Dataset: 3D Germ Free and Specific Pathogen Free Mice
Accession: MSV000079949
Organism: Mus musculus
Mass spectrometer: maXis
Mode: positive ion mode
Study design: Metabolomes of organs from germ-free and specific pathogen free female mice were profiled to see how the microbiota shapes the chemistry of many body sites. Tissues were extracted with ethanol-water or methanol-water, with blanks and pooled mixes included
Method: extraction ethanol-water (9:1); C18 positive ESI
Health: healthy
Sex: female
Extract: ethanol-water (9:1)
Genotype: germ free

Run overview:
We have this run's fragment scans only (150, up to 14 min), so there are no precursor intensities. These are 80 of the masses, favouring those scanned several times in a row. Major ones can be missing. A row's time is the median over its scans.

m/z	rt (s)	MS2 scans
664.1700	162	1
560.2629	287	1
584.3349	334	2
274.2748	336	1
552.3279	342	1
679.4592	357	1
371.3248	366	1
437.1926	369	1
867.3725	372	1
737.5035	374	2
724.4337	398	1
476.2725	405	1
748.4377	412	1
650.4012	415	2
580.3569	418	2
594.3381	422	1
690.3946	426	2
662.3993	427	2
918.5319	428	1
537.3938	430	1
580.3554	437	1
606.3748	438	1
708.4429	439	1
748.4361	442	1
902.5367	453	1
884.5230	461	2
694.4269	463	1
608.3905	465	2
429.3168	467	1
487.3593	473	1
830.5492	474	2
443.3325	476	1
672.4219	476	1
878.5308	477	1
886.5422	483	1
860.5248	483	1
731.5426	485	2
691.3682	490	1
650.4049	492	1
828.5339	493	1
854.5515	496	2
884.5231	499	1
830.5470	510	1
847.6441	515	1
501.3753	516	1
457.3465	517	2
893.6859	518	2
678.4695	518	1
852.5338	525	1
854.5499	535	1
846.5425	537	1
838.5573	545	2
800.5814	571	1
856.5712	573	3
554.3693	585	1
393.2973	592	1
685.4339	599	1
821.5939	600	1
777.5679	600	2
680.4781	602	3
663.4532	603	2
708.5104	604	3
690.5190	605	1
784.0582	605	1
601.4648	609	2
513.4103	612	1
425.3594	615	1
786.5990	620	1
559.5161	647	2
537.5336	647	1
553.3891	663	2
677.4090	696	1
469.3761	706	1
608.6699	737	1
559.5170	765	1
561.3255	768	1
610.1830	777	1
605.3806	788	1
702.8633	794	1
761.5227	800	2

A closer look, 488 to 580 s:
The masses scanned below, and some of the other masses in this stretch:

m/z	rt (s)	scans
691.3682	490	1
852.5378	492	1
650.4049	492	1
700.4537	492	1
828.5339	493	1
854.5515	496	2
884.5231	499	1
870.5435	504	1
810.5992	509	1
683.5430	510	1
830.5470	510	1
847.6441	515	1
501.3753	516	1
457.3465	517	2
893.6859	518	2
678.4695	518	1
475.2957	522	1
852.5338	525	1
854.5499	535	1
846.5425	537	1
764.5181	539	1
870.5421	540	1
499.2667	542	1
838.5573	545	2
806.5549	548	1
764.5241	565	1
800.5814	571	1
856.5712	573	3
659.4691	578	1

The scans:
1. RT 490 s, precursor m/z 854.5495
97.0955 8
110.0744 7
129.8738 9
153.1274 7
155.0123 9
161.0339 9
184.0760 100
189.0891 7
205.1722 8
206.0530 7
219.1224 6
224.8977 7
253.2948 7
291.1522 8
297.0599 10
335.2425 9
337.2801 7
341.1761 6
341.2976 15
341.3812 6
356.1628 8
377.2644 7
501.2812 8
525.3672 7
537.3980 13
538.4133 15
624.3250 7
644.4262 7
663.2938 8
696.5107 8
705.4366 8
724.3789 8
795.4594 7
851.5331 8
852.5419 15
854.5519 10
Ion formula probably C46H81NO11P+. A better scan would help confirm this. Estimated probability 0.78.
Annotated peaks:
  854.5519 = C46H81NO11P+ (precursor)
  696.5107 = C43H71NO4P+
  644.4262 = C34H63NO8P+
  501.2812 = C22H46O10P+
  341.1761 = C21H25O4+
  335.2425 = C17H35O6+
  219.1224 = C10H19O5+
  153.1274 = C10H17O+

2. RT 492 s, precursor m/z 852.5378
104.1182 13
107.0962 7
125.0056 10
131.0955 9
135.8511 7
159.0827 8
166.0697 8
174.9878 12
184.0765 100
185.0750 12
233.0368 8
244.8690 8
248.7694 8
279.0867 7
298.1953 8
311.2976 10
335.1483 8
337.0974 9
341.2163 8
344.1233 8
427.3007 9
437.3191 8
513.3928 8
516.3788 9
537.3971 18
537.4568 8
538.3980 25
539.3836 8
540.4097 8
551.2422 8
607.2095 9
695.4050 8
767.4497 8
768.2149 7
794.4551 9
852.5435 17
Tentatively the lipid PC 38:7;O3 (C46H78NO11P, [M+H]+). Estimated probability 0.58.
Annotated peaks:
  852.5435 = C46H79NO11P+ (precursor)
  767.4497 = C41H68O11P+
  551.2422 = C28H40O9P+
  539.3836 = C31H56O5P+
  516.3788 = C28H55NO5P+
  427.3007 = C31H39O+
  341.2163 = C15H33O8+
  337.0974 = C20H18O3P+
  279.0867 = C14H15O6+
  233.0368 = C12H10O3P+
  174.9878 = C5H3O7+

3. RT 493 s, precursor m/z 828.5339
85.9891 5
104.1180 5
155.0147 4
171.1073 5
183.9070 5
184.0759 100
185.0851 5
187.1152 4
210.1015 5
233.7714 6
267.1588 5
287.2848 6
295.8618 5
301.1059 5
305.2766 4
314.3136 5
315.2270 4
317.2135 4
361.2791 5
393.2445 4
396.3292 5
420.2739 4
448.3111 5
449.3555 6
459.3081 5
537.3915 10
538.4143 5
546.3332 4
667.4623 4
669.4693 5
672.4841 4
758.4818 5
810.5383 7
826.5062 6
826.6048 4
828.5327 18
Ion formula probably C44H79NO11P+. Estimated probability 0.58.
Candidates for C44H78NO11P [M+H]+, with the chance of each:
  38% CCCCCC=CCC1C(=CC2OC2CCCC(=O)OC(COC(=O)CCCCCCCCCCCCCCC)COP(=O)([O-])OCC[N+](C)(C)C)C(=O)CC1O
  62% other
Annotated peaks:
  828.5327 = C44H79NO11P+ (precursor)
  537.3915 = C28H58O7P+
  420.2739 = C24H38NO5+
  267.1588 = C15H23O4+

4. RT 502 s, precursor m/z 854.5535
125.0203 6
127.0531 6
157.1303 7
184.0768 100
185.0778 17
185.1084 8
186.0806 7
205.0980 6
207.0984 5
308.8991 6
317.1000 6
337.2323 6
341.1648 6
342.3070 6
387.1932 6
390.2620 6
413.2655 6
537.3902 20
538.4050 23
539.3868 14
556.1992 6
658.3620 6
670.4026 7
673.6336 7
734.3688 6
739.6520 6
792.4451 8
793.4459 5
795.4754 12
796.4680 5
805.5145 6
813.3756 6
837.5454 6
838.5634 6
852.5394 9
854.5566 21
Ion C46H81NO11P+, likely [M+H]+ of C46H80NO11P; structure open. Estimated probability 0.83. Class: Glycerophospholipids.
Candidates for C46H80NO11P [M+H]+, with the chance of each:
  14% PC(18:4(6Z,9Z,12Z,15Z)/PGF1alpha), CCC=CCC=CCC=CCC=CCCCCC(=O)OCC(COP(=O)([O-])OCC[N+](C)(C)C)OC(=O)CCCCCCC1C(O)CC(O)C1C=CC(O)CCCCC
  8% CCCCCC=CCC=CCC=CCCCCCCC(=O)OC(COC(=O)CC=CCC1C(O)CC(O)C1C=CC(O)CCCCC)COP(=O)([O-])OCC[N+](C)(C)C
  6% CCC=CCC(O)C=CC1C2CC(OO2)C1CC=CCCCC(=O)OC(COC(=O)CCCCCCCC=CCCCCCCCC)COP(=O)([O-])OCC[N+](C)(C)C
  72% other
Annotated peaks:
  854.5566 = C46H81NO11P+ (precursor)
  539.3868 = C31H56O5P+
  538.4050 = C31H57NO4P+
  537.3902 = C28H58O7P+
  413.2655 = C19H42O7P+
  390.2620 = C23H36NO4+
  205.0980 = C9H18O3P+

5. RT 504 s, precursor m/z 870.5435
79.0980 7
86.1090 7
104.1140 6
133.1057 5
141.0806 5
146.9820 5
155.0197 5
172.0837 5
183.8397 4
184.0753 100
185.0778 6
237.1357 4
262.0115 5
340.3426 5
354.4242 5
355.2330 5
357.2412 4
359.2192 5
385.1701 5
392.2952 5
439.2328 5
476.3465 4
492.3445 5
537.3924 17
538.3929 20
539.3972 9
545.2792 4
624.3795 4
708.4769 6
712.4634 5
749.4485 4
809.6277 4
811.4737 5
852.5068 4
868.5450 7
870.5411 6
Ion formula probably C46H81NO12P+. A better scan would help confirm this. Estimated probability 0.72.
Annotated peaks:
  870.5411 = C46H81NO12P+ (precursor)
  811.4737 = C43H72O12P+
  538.3929 = C27H56NO9+
  492.3445 = C25H51NO6P+
  439.2328 = C23H35O8+
  392.2952 = C27H38NO+
  359.2192 = C15H36O7P+
  355.2330 = C16H35O8+
  262.0115 = C8H9NO7P+

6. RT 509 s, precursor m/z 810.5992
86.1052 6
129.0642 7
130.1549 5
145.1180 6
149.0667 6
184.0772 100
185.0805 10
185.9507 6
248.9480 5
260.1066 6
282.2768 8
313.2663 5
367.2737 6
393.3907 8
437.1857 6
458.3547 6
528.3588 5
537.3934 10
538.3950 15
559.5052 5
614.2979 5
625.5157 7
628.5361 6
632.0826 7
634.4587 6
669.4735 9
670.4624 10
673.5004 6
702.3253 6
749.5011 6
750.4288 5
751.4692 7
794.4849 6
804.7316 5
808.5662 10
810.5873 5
Ion formula C46H85NO8P+; adduct and structure open.

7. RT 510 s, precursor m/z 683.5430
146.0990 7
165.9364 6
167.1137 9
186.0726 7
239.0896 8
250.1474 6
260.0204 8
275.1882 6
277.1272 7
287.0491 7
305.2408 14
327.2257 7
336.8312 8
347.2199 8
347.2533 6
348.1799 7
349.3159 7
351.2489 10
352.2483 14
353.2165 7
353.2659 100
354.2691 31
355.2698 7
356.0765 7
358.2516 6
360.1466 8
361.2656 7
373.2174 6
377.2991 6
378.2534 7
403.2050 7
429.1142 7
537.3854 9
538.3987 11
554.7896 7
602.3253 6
Ion formula C38H76NaO8+; adduct and structure open. A better scan would help confirm this. Estimated probability 0.96.
Annotated peaks:
  353.2659 = C19H38NaO4+
  353.2165 = C16H33O8+
  351.2489 = C19H36NaO4+

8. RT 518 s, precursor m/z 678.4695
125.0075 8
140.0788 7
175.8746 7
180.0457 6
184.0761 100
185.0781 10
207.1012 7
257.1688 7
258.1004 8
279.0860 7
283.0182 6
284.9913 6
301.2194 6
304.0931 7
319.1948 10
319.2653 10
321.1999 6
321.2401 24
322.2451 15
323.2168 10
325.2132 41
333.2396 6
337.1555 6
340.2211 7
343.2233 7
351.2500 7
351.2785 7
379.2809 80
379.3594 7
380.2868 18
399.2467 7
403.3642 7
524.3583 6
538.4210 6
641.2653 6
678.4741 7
Ion formula probably C35H69NO9P+. A better scan would help confirm this. Estimated probability 0.79.
Annotated peaks:
  678.4741 = C35H69NO9P+ (precursor)
  538.4210 = C28H61NO6P+
  379.3594 = C25H47O2+
  343.2233 = C15H36O6P+
  337.1555 = C18H26O4P+
  325.2132 = C15H34O5P+
  304.0931 = C12H19NO6P+
  279.0860 = C14H15O6+
  207.1012 = C12H15O3+

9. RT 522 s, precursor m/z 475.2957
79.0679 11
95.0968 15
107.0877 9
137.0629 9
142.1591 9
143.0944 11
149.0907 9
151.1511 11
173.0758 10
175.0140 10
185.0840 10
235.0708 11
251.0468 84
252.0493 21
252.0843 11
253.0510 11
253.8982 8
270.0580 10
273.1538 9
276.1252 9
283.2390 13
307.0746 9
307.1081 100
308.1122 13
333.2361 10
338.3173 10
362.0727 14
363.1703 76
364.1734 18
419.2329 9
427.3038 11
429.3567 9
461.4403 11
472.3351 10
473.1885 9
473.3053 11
Ion C28H44O4P+, likely [M+H]+ of C28H43O4P; structure open. Estimated probability 0.79. Class: Organic phosphoric acids and derivatives.
Candidates for C28H43O4P [M+H]+, with the chance of each:
  29% CC(C)(C)CC(C)(C)c1ccc(OP(=O)(O)Oc2ccc(C(C)(C)CC(C)(C)C)cc2)cc1
  10% bis(4-tert-butylphenyl) 2-ethylhexyl phosphate, CCCCC(CC)COP(=O)(Oc1ccc(C(C)(C)C)cc1)Oc1ccc(C(C)(C)C)cc1
  6% bis(2,4-ditert-butylphenyl) hydrogen phosphate, CC(C)(C)c1ccc(OP(=O)(O)Oc2ccc(C(C)(C)C)cc2C(C)(C)C)c(C(C)(C)C)c1
  6% 2-hexyldecyl diphenyl phosphate, CCCCCCCCC(CCCCCC)COP(=O)(Oc1ccccc1)Oc1ccccc1
  5% bis(4-octylphenyl) hydrogen phosphate, CCCCCCCCc1ccc(OP(=O)(O)Oc2ccc(CCCCCCCC)cc2)cc1
  44% other
Annotated peaks:
  419.2329 = C24H36O4P+
  363.1703 = C20H28O4P+
  307.1081 = C16H20O4P+
  251.0468 = C12H12O4P+

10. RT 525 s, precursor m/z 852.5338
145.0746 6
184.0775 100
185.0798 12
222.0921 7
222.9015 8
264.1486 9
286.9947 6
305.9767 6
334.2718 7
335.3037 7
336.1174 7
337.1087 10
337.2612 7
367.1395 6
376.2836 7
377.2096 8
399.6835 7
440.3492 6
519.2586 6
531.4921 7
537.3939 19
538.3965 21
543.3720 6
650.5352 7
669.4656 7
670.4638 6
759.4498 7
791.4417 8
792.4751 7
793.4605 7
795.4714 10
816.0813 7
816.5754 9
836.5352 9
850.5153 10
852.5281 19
Ion formula probably C46H79NO11P+. A better scan would help confirm this.

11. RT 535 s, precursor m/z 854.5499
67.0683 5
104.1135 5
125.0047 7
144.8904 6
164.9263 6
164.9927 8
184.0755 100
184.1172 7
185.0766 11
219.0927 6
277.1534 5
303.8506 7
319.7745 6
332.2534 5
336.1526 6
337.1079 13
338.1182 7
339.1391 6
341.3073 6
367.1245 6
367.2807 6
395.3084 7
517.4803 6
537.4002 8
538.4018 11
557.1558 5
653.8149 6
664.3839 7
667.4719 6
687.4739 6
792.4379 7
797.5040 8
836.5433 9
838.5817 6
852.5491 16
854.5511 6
Ion C46H81NO11P+, likely [M+H]+ of C46H80NO11P; structure open. Estimated probability 0.75.
Annotated peaks:
  836.5433 = C46H79NO10P+
  687.4739 = C41H68O6P+
  667.4719 = C38H68O7P+
  664.3839 = C32H59NO11P+
  538.4018 = C31H57NO4P+
  517.4803 = C31H65O5+
  339.1391 = C24H19O2+
  338.1182 = C23H16NO2+
  337.1079 = C20H17O5+

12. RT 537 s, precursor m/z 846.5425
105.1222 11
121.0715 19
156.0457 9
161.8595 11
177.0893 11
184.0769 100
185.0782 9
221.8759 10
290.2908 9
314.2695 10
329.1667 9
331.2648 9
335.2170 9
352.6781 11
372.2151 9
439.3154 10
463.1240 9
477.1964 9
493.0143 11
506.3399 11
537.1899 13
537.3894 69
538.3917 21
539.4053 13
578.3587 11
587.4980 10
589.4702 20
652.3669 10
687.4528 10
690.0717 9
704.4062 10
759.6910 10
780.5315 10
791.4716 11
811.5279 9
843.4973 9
Ion formula probably C44H81NO12P+. A better scan would help confirm this.

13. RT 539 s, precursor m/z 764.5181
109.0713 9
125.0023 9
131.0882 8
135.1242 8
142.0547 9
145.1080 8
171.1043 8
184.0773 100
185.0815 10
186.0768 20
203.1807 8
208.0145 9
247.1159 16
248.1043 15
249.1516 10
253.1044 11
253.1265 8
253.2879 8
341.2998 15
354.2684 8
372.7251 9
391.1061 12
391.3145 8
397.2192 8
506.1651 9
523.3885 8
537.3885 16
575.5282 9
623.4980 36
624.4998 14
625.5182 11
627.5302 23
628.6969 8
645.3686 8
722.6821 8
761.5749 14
Ion formula probably C43H75NO8P+.

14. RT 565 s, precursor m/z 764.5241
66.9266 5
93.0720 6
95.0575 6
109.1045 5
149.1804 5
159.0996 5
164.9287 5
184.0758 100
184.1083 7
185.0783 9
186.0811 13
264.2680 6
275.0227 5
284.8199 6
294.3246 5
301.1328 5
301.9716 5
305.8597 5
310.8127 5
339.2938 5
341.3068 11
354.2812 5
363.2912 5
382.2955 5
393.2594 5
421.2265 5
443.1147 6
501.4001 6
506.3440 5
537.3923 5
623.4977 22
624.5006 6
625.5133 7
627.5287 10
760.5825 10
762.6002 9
Ion formula probably C43H75NO8P+. Estimated probability 0.81. Class: Glycerophospholipids.
Annotated peaks:
  393.2594 = C30H33+
  382.2955 = C22H40NO4+
  363.2912 = C23H39O3+
  354.2812 = C24H36NO+
  341.3068 = C21H41O3+
  264.2680 = C18H34N+

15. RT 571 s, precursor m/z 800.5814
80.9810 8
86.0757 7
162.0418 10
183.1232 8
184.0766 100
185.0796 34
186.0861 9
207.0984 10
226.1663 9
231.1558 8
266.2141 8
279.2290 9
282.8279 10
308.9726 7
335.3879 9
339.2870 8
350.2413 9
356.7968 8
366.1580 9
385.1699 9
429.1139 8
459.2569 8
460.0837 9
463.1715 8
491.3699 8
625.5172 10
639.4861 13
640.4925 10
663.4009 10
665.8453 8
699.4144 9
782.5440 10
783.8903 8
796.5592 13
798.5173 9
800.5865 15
Tentatively the lipid PC 36:3;O (C44H82NO9P, [M+H]+). Estimated probability 0.58.
Annotated peaks:
  800.5865 = C44H83NO9P+ (precursor)
  782.5440 = C44H79O9P+•
  640.4925 = C33H71NO8P+

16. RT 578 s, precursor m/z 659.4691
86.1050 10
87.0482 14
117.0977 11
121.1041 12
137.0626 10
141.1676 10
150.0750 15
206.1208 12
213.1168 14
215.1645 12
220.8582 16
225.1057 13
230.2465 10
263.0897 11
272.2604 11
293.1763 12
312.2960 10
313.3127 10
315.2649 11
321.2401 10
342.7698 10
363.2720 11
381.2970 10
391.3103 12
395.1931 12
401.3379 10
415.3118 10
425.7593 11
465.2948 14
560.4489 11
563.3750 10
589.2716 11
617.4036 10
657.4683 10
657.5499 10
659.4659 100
Ion formula probably C34H68NaO10+. This ion alone may not settle the call. Some main peaks are unassigned, so the spectrum may be mixed.

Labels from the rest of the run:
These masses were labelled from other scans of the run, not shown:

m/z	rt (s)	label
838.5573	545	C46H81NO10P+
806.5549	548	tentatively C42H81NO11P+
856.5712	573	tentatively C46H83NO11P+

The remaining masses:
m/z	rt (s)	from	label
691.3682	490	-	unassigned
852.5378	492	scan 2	tentatively PC 38:7;O3, C46H78NO11P [M+H]+
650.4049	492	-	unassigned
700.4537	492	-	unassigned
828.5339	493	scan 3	tentatively C44H79NO11P+
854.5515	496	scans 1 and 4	probably C46H80NO11P [M+H]+
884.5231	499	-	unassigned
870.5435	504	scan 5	tentatively C46H81NO12P+
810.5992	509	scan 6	probably C46H85NO8P+
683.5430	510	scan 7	probably C38H76NaO8+
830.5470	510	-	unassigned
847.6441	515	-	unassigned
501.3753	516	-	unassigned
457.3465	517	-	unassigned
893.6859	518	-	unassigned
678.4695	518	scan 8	tentatively C35H69NO9P+
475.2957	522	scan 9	probably C28H43O4P [M+H]+
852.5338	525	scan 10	tentatively C46H79NO11P+
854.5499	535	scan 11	probably C46H80NO11P [M+H]+
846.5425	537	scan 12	tentatively C44H81NO12P+
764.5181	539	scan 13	tentatively C43H75NO8P+
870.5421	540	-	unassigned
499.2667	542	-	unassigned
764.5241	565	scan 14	tentatively C43H75NO8P+
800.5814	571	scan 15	tentatively PC 36:3;O, C44H82NO9P [M+H]+
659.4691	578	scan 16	tentatively C34H68NaO10+ (the spectrum may be mixed)